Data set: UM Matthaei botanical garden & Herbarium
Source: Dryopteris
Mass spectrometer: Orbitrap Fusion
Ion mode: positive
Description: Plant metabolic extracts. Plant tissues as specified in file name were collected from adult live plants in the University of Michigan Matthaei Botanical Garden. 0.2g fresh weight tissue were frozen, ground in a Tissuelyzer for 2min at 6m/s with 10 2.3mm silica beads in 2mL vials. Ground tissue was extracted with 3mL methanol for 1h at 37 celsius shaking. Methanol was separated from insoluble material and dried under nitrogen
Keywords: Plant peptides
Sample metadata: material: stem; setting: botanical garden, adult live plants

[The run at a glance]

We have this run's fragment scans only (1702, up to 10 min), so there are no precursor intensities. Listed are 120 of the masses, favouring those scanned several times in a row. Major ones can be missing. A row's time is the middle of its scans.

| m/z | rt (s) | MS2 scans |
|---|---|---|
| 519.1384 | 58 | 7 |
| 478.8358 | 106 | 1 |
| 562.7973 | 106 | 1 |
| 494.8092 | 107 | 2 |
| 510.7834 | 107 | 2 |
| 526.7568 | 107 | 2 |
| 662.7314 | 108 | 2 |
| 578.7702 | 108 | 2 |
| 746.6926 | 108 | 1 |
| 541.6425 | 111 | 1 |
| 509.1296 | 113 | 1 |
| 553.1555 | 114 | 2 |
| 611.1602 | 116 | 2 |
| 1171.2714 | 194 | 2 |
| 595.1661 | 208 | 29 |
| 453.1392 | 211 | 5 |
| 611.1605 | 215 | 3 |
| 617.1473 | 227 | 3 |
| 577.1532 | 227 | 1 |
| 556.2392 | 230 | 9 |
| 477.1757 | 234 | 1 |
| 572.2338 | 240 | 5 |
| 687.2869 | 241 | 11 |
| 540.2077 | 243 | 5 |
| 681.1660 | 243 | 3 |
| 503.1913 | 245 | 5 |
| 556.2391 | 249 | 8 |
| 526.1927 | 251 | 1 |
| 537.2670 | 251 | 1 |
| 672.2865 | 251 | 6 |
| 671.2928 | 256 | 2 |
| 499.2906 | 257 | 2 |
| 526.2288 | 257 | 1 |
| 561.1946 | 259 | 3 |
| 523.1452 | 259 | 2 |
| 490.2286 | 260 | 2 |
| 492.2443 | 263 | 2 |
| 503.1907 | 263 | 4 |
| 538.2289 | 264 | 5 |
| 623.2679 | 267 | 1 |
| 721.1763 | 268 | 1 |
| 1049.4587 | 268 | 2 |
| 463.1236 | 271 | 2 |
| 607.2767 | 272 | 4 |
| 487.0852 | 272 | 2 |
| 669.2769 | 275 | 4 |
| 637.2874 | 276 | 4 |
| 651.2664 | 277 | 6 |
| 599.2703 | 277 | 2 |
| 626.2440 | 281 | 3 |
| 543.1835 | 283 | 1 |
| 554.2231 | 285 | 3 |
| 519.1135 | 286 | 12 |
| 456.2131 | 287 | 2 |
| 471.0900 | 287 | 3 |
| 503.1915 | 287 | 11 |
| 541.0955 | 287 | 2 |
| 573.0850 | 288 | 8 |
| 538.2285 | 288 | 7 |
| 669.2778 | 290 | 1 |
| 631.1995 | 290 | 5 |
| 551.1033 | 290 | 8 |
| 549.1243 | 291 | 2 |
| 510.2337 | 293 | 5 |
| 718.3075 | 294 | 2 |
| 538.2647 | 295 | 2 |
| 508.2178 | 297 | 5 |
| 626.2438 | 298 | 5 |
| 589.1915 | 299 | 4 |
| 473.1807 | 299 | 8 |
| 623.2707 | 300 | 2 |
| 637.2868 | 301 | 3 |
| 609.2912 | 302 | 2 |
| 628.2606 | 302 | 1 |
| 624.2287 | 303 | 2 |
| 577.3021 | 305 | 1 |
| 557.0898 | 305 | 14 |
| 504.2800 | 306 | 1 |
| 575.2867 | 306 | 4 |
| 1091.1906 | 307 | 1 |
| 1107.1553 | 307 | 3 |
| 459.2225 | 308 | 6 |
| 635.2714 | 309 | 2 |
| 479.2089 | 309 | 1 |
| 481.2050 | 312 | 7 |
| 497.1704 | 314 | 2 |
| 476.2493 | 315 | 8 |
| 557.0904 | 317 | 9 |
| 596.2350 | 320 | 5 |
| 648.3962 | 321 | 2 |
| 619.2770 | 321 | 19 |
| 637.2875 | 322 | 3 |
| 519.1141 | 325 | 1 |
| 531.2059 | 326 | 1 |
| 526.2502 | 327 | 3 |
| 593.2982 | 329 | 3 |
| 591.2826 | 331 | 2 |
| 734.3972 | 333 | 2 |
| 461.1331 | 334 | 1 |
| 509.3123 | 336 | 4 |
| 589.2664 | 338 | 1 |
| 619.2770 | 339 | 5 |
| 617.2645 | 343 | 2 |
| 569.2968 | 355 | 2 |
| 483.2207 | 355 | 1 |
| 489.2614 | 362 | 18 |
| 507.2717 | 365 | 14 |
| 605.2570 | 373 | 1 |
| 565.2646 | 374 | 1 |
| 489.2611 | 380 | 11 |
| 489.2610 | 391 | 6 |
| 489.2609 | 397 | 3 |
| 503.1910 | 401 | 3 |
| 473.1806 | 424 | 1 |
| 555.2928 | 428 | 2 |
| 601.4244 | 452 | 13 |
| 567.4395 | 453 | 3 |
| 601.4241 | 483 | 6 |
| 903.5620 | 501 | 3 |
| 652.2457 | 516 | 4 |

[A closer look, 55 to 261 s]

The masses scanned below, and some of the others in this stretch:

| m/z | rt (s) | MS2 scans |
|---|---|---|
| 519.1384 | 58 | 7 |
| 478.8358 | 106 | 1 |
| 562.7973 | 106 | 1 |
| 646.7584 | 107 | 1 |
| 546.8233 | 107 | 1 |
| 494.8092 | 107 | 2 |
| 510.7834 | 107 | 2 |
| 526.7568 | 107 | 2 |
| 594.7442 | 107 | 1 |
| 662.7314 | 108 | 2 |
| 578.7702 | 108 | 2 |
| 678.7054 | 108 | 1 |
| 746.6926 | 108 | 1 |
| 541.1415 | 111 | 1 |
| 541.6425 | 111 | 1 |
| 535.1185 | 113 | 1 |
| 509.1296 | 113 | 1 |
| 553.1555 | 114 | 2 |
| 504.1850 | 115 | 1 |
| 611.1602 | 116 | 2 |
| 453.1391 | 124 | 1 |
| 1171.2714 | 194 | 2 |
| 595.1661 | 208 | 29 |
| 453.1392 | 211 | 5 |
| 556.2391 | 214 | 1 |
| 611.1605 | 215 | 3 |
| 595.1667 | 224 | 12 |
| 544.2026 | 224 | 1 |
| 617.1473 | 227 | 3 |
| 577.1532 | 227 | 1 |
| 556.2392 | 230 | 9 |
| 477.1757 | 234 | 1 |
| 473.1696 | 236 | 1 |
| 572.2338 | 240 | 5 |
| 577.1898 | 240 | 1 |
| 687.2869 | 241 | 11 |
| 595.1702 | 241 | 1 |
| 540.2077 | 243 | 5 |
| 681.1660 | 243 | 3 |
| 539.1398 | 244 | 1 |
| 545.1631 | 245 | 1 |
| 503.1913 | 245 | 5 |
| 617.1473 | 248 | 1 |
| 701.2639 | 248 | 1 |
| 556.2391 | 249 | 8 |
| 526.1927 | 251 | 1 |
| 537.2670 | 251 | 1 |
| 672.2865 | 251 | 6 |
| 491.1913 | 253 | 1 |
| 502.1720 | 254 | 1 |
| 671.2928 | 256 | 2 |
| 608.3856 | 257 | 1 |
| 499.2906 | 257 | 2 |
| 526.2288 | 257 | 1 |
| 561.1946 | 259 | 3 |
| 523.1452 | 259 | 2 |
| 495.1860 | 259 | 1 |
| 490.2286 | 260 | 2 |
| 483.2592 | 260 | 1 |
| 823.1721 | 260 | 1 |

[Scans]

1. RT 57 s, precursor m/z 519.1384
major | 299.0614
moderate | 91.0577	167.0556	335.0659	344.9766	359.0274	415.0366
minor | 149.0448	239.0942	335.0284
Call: Likely siloxane background ion.

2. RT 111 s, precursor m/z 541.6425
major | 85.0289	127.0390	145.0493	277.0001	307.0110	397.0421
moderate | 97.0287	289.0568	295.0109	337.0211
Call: Small ions: 97.0287 C5H5O2+, 85.0289 C4H5O2+.

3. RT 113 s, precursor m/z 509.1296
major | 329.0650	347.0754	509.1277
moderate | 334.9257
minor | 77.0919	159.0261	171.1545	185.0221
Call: Best ion formula, uncertain: C23H25O13+.
Annotated peaks: 329.0650: C17H13O7+; 347.0754: C17H15O8+; 509.1277: C23H25O13+ precursor

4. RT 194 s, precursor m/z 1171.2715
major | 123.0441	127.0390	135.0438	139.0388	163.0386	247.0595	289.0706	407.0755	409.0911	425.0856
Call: Small ions: 127.0390 C6H7O3+, 123.0441 C7H7O2+.

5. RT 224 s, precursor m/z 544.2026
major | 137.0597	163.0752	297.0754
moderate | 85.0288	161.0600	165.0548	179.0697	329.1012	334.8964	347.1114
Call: Small ions: 85.0288 C4H5O2+.

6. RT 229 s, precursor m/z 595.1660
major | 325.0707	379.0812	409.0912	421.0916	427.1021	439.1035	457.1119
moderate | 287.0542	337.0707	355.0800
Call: Putatively Vicenin 2 (C27H30O15, [M+H]+): O=c1cc(-c2ccc(O)cc2)oc2c(C3OC(CO)C(O)C(O)C3O)c(O)c(C3OC(CO)C(O)C(O)C3O)c(O)c12.
Annotated peaks: 287.0542: C15H11O6+; 325.0707: C18H13O6+; 337.0707: C19H13O6+; 355.0800: C19H15O7+; 427.1021: C22H19O9+; 457.1119: C23H21O10+

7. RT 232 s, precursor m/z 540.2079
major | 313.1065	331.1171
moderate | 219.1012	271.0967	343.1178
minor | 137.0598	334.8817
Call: Likely formula C25H30O12 ([M+NH4]+, ion C25H34NO12+).
Annotated peaks: 219.1012: C13H15O3+; 271.0967: C16H15O4+; 313.1065: C18H17O5+; 331.1171: C18H19O6+; 343.1178: C19H19O6+

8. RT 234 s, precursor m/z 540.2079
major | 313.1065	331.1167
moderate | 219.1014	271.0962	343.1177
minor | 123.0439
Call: Likely formula C25H30O12 ([M+NH4]+, ion C25H34NO12+).
Annotated peaks: 219.1014: C13H15O3+; 271.0962: C16H15O4+; 313.1065: C18H17O5+; 331.1167: C18H19O6+; 343.1177: C19H19O6+

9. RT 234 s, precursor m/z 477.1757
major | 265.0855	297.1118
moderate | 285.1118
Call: The ion is C24H29O10+.
Annotated peaks: 265.0855: C17H13O3+; 285.1118: C17H17O4+; 297.1118: C18H17O4+

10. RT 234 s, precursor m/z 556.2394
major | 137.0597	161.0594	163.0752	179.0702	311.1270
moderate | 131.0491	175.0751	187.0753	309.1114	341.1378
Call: [M+NH4]+ of C26H34O12; a weak lead is COc1cc(C(OC2OC(CO)C(O)C(O)C2O)C(CO)Oc2ccc(C=CCO)cc2OC)ccc1O or something close to it.
Annotated peaks: 131.0491: C9H7O+; 137.0597: C8H9O2+; 161.0594: C10H9O2+; 163.0752: C10H11O2+; 175.0751: C11H11O2+; 179.0702: C10H11O3+; 187.0753: C12H11O2+

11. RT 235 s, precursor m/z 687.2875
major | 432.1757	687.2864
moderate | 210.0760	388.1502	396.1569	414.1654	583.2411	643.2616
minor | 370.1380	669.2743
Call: C35H40FN8O4S+ fits the precursor's mass; [M+H]+ of C35H39FN8O4S. Structure not assigned.
Annotated peaks: 643.2616: C33H36FN8O3S+ loss of C2H4O; 669.2743: C35H38FN8O3S+ loss of H2O; 687.2864: C35H40FN8O4S+ precursor

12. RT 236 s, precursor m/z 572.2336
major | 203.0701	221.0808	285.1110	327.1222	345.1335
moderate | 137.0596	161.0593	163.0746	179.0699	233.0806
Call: Likely formula C26H34O13 ([M+NH4]+, ion C26H38NO13+).
Annotated peaks: 137.0596: C8H9O2+; 161.0593: C10H9O2+; 163.0746: C10H11O2+; 179.0699: C10H11O3+; 203.0701: C12H11O3+; 221.0808: C12H13O4+; 233.0806: C13H13O4+; 285.1110: C17H17O4+; 345.1335: C19H21O6+

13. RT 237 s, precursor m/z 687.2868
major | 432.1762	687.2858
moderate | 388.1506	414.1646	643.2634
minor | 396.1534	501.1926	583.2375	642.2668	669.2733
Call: Best ion formula, uncertain: C32H47O16+. Another ion of the same compound would help confirm this.
Annotated peaks: 388.1506: C21H24O7+•; 432.1762: C23H28O8+•; 583.2375: C28H39O13+; 643.2634: C30H43O15+ loss of C2H4O; 669.2733: C32H45O15+ loss of H2O; 687.2858: C32H47O16+ precursor

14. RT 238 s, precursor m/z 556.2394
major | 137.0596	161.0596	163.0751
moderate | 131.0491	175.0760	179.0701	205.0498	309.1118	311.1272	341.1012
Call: [M+NH4]+ of C26H34O12; a weak lead is COc1cc(C(OC2OC(CO)C(O)C(O)C2O)C(CO)Oc2ccc(C=CCO)cc2OC)ccc1O or something close to it.
Annotated peaks: 131.0491: C9H7O+; 137.0596: C8H9O2+; 161.0596: C10H9O2+; 163.0751: C10H11O2+; 175.0760: C11H11O2+; 179.0701: C10H11O3+; 205.0498: C11H9O4+

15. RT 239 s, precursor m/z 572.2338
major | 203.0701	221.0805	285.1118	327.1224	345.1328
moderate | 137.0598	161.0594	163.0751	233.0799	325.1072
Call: Likely formula C26H34O13 ([M+NH4]+, ion C26H38NO13+).
Annotated peaks: 137.0598: C8H9O2+; 161.0594: C10H9O2+; 163.0751: C10H11O2+; 203.0701: C12H11O3+; 221.0805: C12H13O4+; 233.0799: C13H13O4+; 285.1118: C17H17O4+; 345.1328: C19H21O6+

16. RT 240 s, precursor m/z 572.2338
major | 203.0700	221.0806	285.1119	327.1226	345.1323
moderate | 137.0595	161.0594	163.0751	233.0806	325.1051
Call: Likely formula C26H34O13 ([M+NH4]+, ion C26H38NO13+).
Annotated peaks: 137.0595: C8H9O2+; 161.0594: C10H9O2+; 163.0751: C10H11O2+; 203.0700: C12H11O3+; 221.0806: C12H13O4+; 233.0806: C13H13O4+; 285.1119: C17H17O4+; 345.1323: C19H21O6+

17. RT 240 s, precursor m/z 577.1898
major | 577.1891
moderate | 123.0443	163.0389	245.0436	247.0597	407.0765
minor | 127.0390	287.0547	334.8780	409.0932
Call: Comes out with scan 12, and together they fit one molecule, C26H34O13, as [M+NH4]+ there and [M+Na]+ here. So this ion is probably C26H34NaO13+.
Annotated peaks: 123.0443: C7H7O2+; 127.0390: C6H7O3+; 163.0389: C9H7O3+; 247.0597: C13H11O5+; 287.0547: C15H11O6+; 577.1891: C26H34NaO13+ precursor

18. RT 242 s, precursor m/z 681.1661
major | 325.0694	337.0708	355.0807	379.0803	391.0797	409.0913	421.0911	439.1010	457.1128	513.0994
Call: Likely formula C30H32O18 ([M+H]+, ion C30H33O18+).
Chance of each structure for C30H32O18 [M+H]+: O=C(O)CC(=O)OCC1OC(c2c(O)c(C3OC(CO)C(O)C(O)C3O)c3oc(-c4ccc(O)cc4)cc(=O)c3c2O)C(O)C(O)C1O (in silico), p=0.05; O=C(O)CC(=O)OCC1OC(c2c(O)c(C3OC(CO)C(O)C(O)C3O)c(O)c3c(=O)cc(-c4ccc(O)cc4)oc23)C(O)C(O)C1O (in silico), p=0.04; O=C(O)CC(=O)OC1C(CO)OC(c2c(O)c(C3OC(CO)C(O)C(O)C3O)c3oc(-c4ccc(O)cc4)cc(=O)c3c2O)C(O)C1O, p=0.03; not listed, p=0.88
Annotated peaks: 325.0694: C18H13O6+; 337.0708: C19H13O6+; 355.0807: C19H15O7+; 379.0803: C21H15O7+; 391.0797: C22H15O7+; 409.0913: C22H17O8+; 421.0911: C23H17O8+; 439.1010: C23H19O9+; 457.1128: C23H21O10+

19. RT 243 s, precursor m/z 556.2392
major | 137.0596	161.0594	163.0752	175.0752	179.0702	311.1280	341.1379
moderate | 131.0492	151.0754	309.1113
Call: [M+NH4]+ of C26H34O12; a weak lead is COc1cc(C(OC2OC(CO)C(O)C(O)C2O)C(CO)Oc2ccc(C=CCO)cc2OC)ccc1O or something close to it.
Annotated peaks: 131.0492: C9H7O+; 137.0596: C8H9O2+; 151.0754: C9H11O2+; 161.0594: C10H9O2+; 163.0752: C10H11O2+; 175.0752: C11H11O2+; 179.0702: C10H11O3+

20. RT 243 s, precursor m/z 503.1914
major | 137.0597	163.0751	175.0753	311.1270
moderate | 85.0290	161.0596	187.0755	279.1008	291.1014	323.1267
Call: The ion is C26H31O10+.
Annotated peaks: 85.0290: C4H5O2+; 137.0597: C8H9O2+; 161.0596: C10H9O2+; 163.0751: C10H11O2+; 175.0753: C11H11O2+; 187.0755: C12H11O2+; 279.1008: C18H15O3+; 291.1014: C19H15O3+; 311.1270: C19H19O4+; 323.1267: C20H19O4+

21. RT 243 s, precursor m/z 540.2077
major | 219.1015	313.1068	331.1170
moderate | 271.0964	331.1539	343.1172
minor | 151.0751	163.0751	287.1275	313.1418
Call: Likely formula C25H30O12 ([M+NH4]+, ion C25H34NO12+).
Annotated peaks: 151.0751: C9H11O2+; 163.0751: C10H11O2+; 219.1015: C13H15O3+; 271.0964: C16H15O4+; 287.1275: C17H19O4+; 313.1068: C18H17O5+; 331.1170: C18H19O6+; 331.1539: C19H23O5+; 343.1172: C19H19O6+

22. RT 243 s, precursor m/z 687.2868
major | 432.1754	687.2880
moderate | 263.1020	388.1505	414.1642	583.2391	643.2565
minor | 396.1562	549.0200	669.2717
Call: Likely formula C30H48O16 ([M+Na]+, ion C30H48NaO16+). Another ion of the same compound would help confirm this.
Annotated peaks: 388.1505: C19H25NaO7+•; 432.1754: C21H29NaO8+•; 643.2565: C28H44NaO15+ loss of C2H4O; 669.2717: C30H46NaO15+ loss of H2O; 687.2880: C30H48NaO16+ precursor

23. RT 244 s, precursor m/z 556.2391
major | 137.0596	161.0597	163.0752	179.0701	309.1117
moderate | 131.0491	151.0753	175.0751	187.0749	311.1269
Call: [M+NH4]+ of C26H34O12; a weak lead is COc1cc(C(OC2OC(CO)C(O)C(O)C2O)C(CO)Oc2ccc(C=CCO)cc2OC)ccc1O or something close to it.
Annotated peaks: 131.0491: C9H7O+; 137.0596: C8H9O2+; 151.0753: C9H11O2+; 161.0597: C10H9O2+; 163.0752: C10H11O2+; 175.0751: C11H11O2+; 179.0701: C10H11O3+; 187.0749: C12H11O2+

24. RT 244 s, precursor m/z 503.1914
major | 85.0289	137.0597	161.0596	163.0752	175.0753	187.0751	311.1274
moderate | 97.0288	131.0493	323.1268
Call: The ion is C26H31O10+.
Annotated peaks: 85.0289: C4H5O2+; 97.0288: C5H5O2+; 131.0493: C9H7O+; 137.0597: C8H9O2+; 161.0596: C10H9O2+; 163.0752: C10H11O2+; 175.0753: C11H11O2+; 187.0751: C12H11O2+; 311.1274: C19H19O4+; 323.1268: C20H19O4+

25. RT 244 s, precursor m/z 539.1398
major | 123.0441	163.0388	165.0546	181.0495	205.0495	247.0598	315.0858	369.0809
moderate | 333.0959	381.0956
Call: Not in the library, but it fragments like epicatechin 8-C-beta-D-glucopyranoside (OCC1OC(c2c(O)cc(O)c3c2OC(c2ccc(O)c(O)c2)C(O)C3)C(O)C(O)C1O) offset by +86.0004 = +C3H2O3. Ion C24H27O14+, neutral C24H26O14. Treat the relationship as a lead only.
Annotated peaks: 123.0441: C7H7O2+; 163.0388: C9H7O3+; 165.0546: C9H9O3+; 181.0495: C9H9O4+; 205.0495: C11H9O4+; 247.0598: C13H11O5+; 315.0858: C17H15O6+; 333.0959: C17H17O7+; 369.0809: C16H17O10+; 381.0956: C21H17O7+

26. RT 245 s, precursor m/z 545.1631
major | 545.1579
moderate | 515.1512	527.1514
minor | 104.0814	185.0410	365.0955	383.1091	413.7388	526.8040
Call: This mass peaks at the same time as that of scan 7, and the two masses fit one molecule, C25H30O12, as [M+NH4]+ there and [M+Na]+ here. From this scan alone: Losses from the precursor: H2O to 527.1514, CH2O to 515.1512, C6H10O5 to 383.1091. Small ions: 104.0814 C3H10N3O+.

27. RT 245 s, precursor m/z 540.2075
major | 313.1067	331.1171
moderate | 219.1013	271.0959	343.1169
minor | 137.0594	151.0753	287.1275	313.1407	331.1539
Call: Likely formula C25H30O12 ([M+NH4]+, ion C25H34NO12+).
Annotated peaks: 137.0594: C8H9O2+; 219.1013: C13H15O3+; 271.0959: C16H15O4+; 287.1275: C17H19O4+; 313.1067: C18H17O5+; 331.1171: C18H19O6+; 331.1539: C19H23O5+; 343.1169: C19H19O6+

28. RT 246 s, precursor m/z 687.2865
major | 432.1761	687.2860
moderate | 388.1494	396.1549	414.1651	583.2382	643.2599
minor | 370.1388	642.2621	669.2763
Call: Formula only (level 4): C34H40F2N4O9, [M+H]+.
Annotated peaks: 642.2621: C33H38F2N3O8+ loss of CH3NO; 643.2599: C32H37F2N4O8+ loss of C2H4O; 669.2763: C34H39F2N4O8+ loss of H2O; 687.2860: C34H41F2N4O9+ precursor

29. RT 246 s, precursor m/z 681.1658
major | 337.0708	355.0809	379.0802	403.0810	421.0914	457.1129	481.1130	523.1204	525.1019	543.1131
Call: Likely formula C30H32O18 ([M+H]+, ion C30H33O18+).
Chance of each structure for C30H32O18 [M+H]+: O=C(O)CC(=O)OCC1OC(c2c(O)c(C3OC(CO)C(O)C(O)C3O)c3oc(-c4ccc(O)cc4)cc(=O)c3c2O)C(O)C(O)C1O (in silico), p=0.05; O=C(O)CC(=O)OCC1OC(c2c(O)c(C3OC(CO)C(O)C(O)C3O)c(O)c3c(=O)cc(-c4ccc(O)cc4)oc23)C(O)C(O)C1O (in silico), p=0.04; O=C(O)CC(=O)OC1C(CO)OC(c2c(O)c(C3OC(CO)C(O)C(O)C3O)c3oc(-c4ccc(O)cc4)cc(=O)c3c2O)C(O)C1O, p=0.03; not listed, p=0.88
Annotated peaks: 337.0708: C19H13O6+; 355.0809: C19H15O7+; 379.0802: C21H15O7+; 421.0914: C23H17O8+; 457.1129: C23H21O10+; 481.1130: C25H21O10+; 543.1131: C26H23O13+

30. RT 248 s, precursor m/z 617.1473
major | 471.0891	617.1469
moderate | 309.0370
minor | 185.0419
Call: Kaempferol-3-O-glucoside-7-O-rhamnoside, CC1OC(Oc2cc(O)c3c(=O)c(OC4OC(CO)C(O)C(O)C4O)c(-c4ccc(O)cc4)oc3c2)C(O)C(O)C1O or a close isomer (C27H30O15, [M+Na]+). Likely class: Flavonoids.
Chance of each structure for C27H30O15 [M+Na]+: Kaempferol-3-O-glucoside-7-O-rhamnoside, CC1OC(Oc2cc(O)c3c(=O)c(OC4OC(CO)C(O)C(O)C4O)c(-c4ccc(O)cc4)oc3c2)C(O)C(O)C1O, p=0.31; kaempferol 3-O-rhamnoside-7-O-glucoside, CC1OC(Oc2c(-c3ccc(O)cc3)oc3cc(OC4OC(CO)C(O)C(O)C4O)cc(O)c3c2=O)C(O)C(O)C1O, p=0.11; CC1OC(Oc2cc(O)cc3oc(-c4ccc(O)cc4)c(OC4OC(CO)C(O)C(O)C4O)c(=O)c23)C(O)C(O)C1O, p=0.03; not listed, p=0.55
Annotated peaks: 185.0419: C6H10NaO5+; 309.0370: C15H10NaO6+; 471.0891: C21H20NaO11+; 617.1469: C27H30NaO15+ precursor

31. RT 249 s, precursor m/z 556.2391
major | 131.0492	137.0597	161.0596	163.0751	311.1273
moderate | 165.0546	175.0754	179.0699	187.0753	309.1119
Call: [M+NH4]+ of C26H34O12; a weak lead is COc1cc(C(OC2OC(CO)C(O)C(O)C2O)C(CO)Oc2ccc(C=CCO)cc2OC)ccc1O or something close to it.
Annotated peaks: 131.0492: C9H7O+; 137.0597: C8H9O2+; 161.0596: C10H9O2+; 163.0751: C10H11O2+; 165.0546: C9H9O3+; 175.0754: C11H11O2+; 179.0699: C10H11O3+; 187.0753: C12H11O2+

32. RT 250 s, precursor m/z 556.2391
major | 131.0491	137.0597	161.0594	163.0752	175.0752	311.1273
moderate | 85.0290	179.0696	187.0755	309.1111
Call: [M+NH4]+ of C26H34O12; a weak lead is COc1cc(C(OC2OC(CO)C(O)C(O)C2O)C(CO)Oc2ccc(C=CCO)cc2OC)ccc1O or something close to it.
Annotated peaks: 85.0290: C4H5O2+; 131.0491: C9H7O+; 137.0597: C8H9O2+; 161.0594: C10H9O2+; 163.0752: C10H11O2+; 175.0752: C11H11O2+; 179.0696: C10H11O3+; 187.0755: C12H11O2+

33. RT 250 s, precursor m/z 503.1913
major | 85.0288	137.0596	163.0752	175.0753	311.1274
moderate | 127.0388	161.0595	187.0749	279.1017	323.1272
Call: The ion is C26H31O10+.
Annotated peaks: 85.0288: C4H5O2+; 127.0388: C6H7O3+; 137.0596: C8H9O2+; 161.0595: C10H9O2+; 163.0752: C10H11O2+; 175.0753: C11H11O2+; 187.0749: C12H11O2+; 279.1017: C18H15O3+; 311.1274: C19H19O4+; 323.1272: C20H19O4+

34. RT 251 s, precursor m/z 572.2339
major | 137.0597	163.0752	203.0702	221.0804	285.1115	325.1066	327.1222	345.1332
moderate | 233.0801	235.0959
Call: Likely formula C26H34O13 ([M+NH4]+, ion C26H38NO13+).
Annotated peaks: 137.0597: C8H9O2+; 163.0752: C10H11O2+; 203.0702: C12H11O3+; 221.0804: C12H13O4+; 233.0801: C13H13O4+; 235.0959: C13H15O4+; 285.1115: C17H17O4+; 345.1332: C19H21O6+

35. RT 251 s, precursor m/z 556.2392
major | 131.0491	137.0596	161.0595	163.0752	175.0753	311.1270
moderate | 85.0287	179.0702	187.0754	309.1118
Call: [M+NH4]+ of C26H34O12; a weak lead is COc1cc(C(OC2OC(CO)C(O)C(O)C2O)C(CO)Oc2ccc(C=CCO)cc2OC)ccc1O or something close to it.
Annotated peaks: 85.0287: C4H5O2+; 131.0491: C9H7O+; 137.0596: C8H9O2+; 161.0595: C10H9O2+; 163.0752: C10H11O2+; 175.0753: C11H11O2+; 179.0702: C10H11O3+; 187.0754: C12H11O2+

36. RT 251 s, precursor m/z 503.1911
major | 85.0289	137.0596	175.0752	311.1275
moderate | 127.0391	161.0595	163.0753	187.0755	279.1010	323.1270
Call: The ion is C26H31O10+.
Annotated peaks: 85.0289: C4H5O2+; 127.0391: C6H7O3+; 137.0596: C8H9O2+; 161.0595: C10H9O2+; 163.0753: C10H11O2+; 175.0752: C11H11O2+; 187.0755: C12H11O2+; 279.1010: C18H15O3+; 311.1275: C19H19O4+; 323.1270: C20H19O4+

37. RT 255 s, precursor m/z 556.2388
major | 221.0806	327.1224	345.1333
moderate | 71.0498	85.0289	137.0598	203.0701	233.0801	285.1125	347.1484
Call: Likely formula C26H34O12 ([M+NH4]+, ion C26H38NO12+).
Annotated peaks: 71.0498: C4H7O+; 85.0289: C4H5O2+; 137.0598: C8H9O2+; 203.0701: C12H11O3+; 221.0806: C12H13O4+; 233.0801: C13H13O4+; 285.1125: C17H17O4+; 345.1333: C19H21O6+; 347.1484: C19H23O6+

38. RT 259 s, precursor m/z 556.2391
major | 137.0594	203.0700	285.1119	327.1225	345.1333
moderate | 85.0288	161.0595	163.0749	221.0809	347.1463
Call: Likely formula C26H34O12 ([M+NH4]+, ion C26H38NO12+).
Annotated peaks: 85.0288: C4H5O2+; 137.0594: C8H9O2+; 161.0595: C10H9O2+; 163.0749: C10H11O2+; 203.0700: C12H11O3+; 221.0809: C12H13O4+; 285.1119: C17H17O4+; 345.1333: C19H21O6+

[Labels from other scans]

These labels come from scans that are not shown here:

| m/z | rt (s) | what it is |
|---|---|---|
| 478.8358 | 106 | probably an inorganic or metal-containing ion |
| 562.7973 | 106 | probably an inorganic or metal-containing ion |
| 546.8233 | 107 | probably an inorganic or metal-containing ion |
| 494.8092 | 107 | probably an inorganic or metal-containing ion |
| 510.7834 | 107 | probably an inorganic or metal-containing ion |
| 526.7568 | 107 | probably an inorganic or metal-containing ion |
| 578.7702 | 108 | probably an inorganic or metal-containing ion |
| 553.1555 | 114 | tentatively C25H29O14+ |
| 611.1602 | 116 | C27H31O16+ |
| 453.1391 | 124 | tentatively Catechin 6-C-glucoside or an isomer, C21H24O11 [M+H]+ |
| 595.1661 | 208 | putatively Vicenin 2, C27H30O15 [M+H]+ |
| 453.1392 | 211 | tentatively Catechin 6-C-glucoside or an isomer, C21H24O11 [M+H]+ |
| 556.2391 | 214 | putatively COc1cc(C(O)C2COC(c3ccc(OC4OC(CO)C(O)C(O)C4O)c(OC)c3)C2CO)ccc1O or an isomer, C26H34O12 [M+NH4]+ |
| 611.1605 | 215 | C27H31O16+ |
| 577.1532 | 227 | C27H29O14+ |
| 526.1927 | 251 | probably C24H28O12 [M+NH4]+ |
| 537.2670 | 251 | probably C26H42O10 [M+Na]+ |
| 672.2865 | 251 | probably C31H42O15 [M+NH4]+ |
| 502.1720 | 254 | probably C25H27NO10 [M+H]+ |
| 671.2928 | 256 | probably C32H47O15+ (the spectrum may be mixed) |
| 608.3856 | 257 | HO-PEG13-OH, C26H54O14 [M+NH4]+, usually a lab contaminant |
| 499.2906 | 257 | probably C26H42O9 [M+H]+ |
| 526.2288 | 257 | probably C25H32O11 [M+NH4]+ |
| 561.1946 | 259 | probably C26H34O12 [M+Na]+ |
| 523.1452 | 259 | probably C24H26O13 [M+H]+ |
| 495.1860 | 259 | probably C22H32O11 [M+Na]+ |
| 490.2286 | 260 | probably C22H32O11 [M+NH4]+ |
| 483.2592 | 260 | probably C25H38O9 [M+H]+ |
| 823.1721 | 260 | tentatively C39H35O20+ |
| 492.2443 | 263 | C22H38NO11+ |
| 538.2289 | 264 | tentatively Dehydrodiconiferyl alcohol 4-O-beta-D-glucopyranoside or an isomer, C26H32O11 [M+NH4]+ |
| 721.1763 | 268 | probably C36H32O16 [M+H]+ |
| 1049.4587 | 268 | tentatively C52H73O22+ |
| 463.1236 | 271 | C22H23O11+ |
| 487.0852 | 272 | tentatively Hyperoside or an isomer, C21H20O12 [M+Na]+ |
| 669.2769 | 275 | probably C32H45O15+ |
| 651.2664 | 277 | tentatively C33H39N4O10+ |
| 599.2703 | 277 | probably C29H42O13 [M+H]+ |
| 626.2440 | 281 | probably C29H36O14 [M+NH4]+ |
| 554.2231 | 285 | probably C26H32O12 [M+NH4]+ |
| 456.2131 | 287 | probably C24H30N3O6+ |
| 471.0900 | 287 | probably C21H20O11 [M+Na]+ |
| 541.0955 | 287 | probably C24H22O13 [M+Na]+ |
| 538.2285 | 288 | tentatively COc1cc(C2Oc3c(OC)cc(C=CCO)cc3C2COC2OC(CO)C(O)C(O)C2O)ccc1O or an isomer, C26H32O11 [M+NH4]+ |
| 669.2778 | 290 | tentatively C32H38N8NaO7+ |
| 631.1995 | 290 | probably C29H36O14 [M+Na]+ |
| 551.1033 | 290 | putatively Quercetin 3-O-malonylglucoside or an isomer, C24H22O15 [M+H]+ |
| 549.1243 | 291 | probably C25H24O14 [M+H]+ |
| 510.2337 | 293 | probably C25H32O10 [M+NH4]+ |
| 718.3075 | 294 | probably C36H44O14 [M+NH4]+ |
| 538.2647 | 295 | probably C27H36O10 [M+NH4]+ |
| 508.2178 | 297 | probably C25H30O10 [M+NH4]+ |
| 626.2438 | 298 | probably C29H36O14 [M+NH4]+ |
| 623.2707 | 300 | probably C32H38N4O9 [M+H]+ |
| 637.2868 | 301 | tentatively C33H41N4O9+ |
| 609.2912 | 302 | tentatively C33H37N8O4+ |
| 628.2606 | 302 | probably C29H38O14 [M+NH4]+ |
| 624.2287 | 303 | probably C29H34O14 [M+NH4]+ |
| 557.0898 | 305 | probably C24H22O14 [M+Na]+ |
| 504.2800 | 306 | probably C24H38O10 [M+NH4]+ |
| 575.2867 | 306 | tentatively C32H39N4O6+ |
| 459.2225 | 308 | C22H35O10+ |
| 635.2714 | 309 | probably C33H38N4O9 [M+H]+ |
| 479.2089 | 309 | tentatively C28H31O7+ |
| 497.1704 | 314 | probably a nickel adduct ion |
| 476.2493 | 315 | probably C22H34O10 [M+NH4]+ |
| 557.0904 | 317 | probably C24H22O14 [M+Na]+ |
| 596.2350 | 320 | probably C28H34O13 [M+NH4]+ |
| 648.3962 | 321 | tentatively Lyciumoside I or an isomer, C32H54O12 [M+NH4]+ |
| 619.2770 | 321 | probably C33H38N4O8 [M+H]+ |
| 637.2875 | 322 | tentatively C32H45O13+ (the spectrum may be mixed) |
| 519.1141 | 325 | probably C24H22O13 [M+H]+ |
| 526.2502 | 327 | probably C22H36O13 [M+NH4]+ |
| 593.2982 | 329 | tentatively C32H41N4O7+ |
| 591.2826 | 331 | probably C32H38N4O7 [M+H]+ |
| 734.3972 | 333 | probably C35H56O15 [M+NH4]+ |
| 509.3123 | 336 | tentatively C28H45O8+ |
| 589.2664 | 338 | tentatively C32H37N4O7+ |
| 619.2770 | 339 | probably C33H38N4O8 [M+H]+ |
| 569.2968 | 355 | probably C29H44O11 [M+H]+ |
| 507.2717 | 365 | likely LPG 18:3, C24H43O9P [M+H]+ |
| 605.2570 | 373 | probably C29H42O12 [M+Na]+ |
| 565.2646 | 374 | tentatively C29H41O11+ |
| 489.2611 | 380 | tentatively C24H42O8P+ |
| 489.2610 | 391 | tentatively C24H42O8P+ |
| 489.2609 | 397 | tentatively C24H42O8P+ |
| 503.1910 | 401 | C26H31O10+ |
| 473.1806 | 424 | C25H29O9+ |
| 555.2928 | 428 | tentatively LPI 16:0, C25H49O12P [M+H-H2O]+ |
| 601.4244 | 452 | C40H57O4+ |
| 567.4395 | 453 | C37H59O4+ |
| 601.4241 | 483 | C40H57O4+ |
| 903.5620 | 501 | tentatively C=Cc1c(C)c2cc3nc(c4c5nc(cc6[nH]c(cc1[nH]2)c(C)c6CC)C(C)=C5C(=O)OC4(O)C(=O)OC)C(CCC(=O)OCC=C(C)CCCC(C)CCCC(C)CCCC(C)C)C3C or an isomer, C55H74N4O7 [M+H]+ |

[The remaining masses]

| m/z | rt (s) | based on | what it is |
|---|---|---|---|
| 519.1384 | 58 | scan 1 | probably a siloxane background ion |
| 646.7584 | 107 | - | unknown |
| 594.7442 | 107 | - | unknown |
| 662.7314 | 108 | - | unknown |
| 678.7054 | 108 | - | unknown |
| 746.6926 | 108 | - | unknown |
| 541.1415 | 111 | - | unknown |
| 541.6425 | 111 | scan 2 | unknown |
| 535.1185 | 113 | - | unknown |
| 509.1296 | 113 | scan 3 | tentatively C23H25O13+ |
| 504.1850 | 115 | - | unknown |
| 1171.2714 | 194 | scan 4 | unknown |
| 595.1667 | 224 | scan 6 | putatively Vicenin 2, C27H30O15 [M+H]+ |
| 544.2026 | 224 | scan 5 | unknown |
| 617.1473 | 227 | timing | probably [M+Na]+ of the molecule that gives 595.1667 (putatively Vicenin 2) |
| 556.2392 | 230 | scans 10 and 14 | tentatively COc1cc(C(OC2OC(CO)C(O)C(O)C2O)C(CO)Oc2ccc(C=CCO)cc2OC)ccc1O or an isomer, C26H34O12 [M+NH4]+ |
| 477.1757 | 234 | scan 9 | C24H29O10+ |
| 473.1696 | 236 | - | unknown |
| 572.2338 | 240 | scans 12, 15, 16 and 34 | probably C26H34O13 [M+NH4]+ |
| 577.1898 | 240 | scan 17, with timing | probably [M+Na]+ of the molecule that gives 572.2338 (C26H34O13) |
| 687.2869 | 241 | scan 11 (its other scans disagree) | probably C35H39FN8O4S [M+H]+ |
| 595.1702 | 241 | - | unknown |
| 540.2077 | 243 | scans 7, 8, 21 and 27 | probably C25H30O12 [M+NH4]+ |
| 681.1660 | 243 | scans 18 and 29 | probably C30H32O18 [M+H]+ |
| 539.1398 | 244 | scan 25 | C24H27O14+ |
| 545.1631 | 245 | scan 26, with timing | probably [M+Na]+ of the molecule that gives 540.2077 (C25H30O12) |
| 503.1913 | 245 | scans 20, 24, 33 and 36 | C26H31O10+ |
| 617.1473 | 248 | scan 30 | Kaempferol-3-O-glucoside-7-O-rhamnoside or an isomer, C27H30O15 [M+Na]+ |
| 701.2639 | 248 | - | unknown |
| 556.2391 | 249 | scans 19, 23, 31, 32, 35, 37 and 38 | tentatively COc1cc(C(OC2OC(CO)C(O)C(O)C2O)C(CO)Oc2ccc(C=CCO)cc2OC)ccc1O or an isomer, C26H34O12 [M+NH4]+ |
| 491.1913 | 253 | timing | probably [M+H-H2O]+ of the molecule that gives 526.2288 (C25H32O11) |
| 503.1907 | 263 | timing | probably [M+H-H2O]+ of the molecule that gives 538.2289 (C26H32O11) |
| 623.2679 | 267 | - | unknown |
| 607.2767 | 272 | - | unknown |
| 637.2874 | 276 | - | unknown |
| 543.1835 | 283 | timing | probably [M+Na]+ of the molecule that gives 538.2285 (C26H32O11) |
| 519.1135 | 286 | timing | probably [M+H]+ of the molecule that gives 541.0955 (C24H22O13) |
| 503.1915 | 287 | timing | probably [M+H-H2O]+ of the molecule that gives 538.2285 (C26H32O11) |
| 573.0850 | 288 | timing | probably [M+Na]+ of the molecule that gives 551.1033 (putatively Quercetin 3-O-malonylglucoside or an isomer) |
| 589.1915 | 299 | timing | probably [M+H-H2O]+ of the molecule that gives 624.2287 (C29H34O14) |
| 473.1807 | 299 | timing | probably [M+H-H2O]+ of the molecule that gives 508.2178 (C25H30O10) |
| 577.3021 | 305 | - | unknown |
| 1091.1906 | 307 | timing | probably [2M+Na]+ of the molecule that gives 557.0898 (C24H22O14) |
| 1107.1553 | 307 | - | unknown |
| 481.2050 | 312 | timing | probably [M+Na]+ of the molecule that gives 476.2493 (C22H34O10) |
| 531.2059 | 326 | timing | probably [M+Na]+ of the molecule that gives 526.2502 (C22H36O13) |
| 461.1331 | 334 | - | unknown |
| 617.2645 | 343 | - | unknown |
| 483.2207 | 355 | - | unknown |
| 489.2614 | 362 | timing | probably [M+H-H2O]+ of the molecule that gives 507.2717 (likely LPG 18:3) |
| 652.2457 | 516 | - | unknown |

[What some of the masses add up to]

- At 224 s, 2 masses probably come from one molecule, putatively Vicenin 2 (C27H30O15): 595.1667 [M+H]+ and 617.1473 [M+Na]+.
- At 240 s, 2 masses probably come from one molecule, C26H34O13: 572.2338 [M+NH4]+ and 577.1898 [M+Na]+.
- At 243 s, 2 masses probably come from one molecule, C25H30O12: 540.2077 [M+NH4]+ and 545.1631 [M+Na]+.
- At 257 s, 2 masses probably come from one molecule, C25H32O11: 526.2288 [M+NH4]+ and 491.1913 [M+H-H2O]+.
- At 264 s, 2 masses probably come from one molecule, tentatively Dehydrodiconiferyl alcohol 4-O-beta-D-glucopyranoside or an isomer (C26H32O11): 538.2289 [M+NH4]+ and 503.1907 [M+H-H2O]+.
- At 287 s, 2 masses probably come from one molecule, C24H22O13: 541.0955 [M+Na]+ and 519.1135 [M+H]+.
- At 288 s, 3 masses probably come from one molecule, tentatively COc1cc(C2Oc3c(OC)cc(C=CCO)cc3C2COC2OC(CO)C(O)C(O)C2O)ccc1O or an isomer (C26H32O11): 538.2285 [M+NH4]+, 543.1835 [M+Na]+ and 503.1915 [M+H-H2O]+.
- At 290 s, 2 masses probably come from one molecule, putatively Quercetin 3-O-malonylglucoside or an isomer (C24H22O15): 551.1033 [M+H]+ and 573.0850 [M+Na]+.
- At 297 s, 2 masses probably come from one molecule, C25H30O10: 508.2178 [M+NH4]+ and 473.1807 [M+H-H2O]+.
- At 303 s, 2 masses probably come from one molecule, C29H34O14: 624.2287 [M+NH4]+ and 589.1915 [M+H-H2O]+.
- At 305 s, 2 masses probably come from one molecule, C24H22O14: 557.0898 [M+Na]+ and 1091.1906 [2M+Na]+.
- At 315 s, 2 masses probably come from one molecule, C22H34O10: 476.2493 [M+NH4]+ and 481.2050 [M+Na]+.
- At 327 s, 2 masses probably come from one molecule, C22H36O13: 526.2502 [M+NH4]+ and 531.2059 [M+Na]+.
- At 365 s, 2 masses probably come from one molecule, likely LPG 18:3 (C24H43O9P): 507.2717 [M+H]+ and 489.2614 [M+H-H2O]+.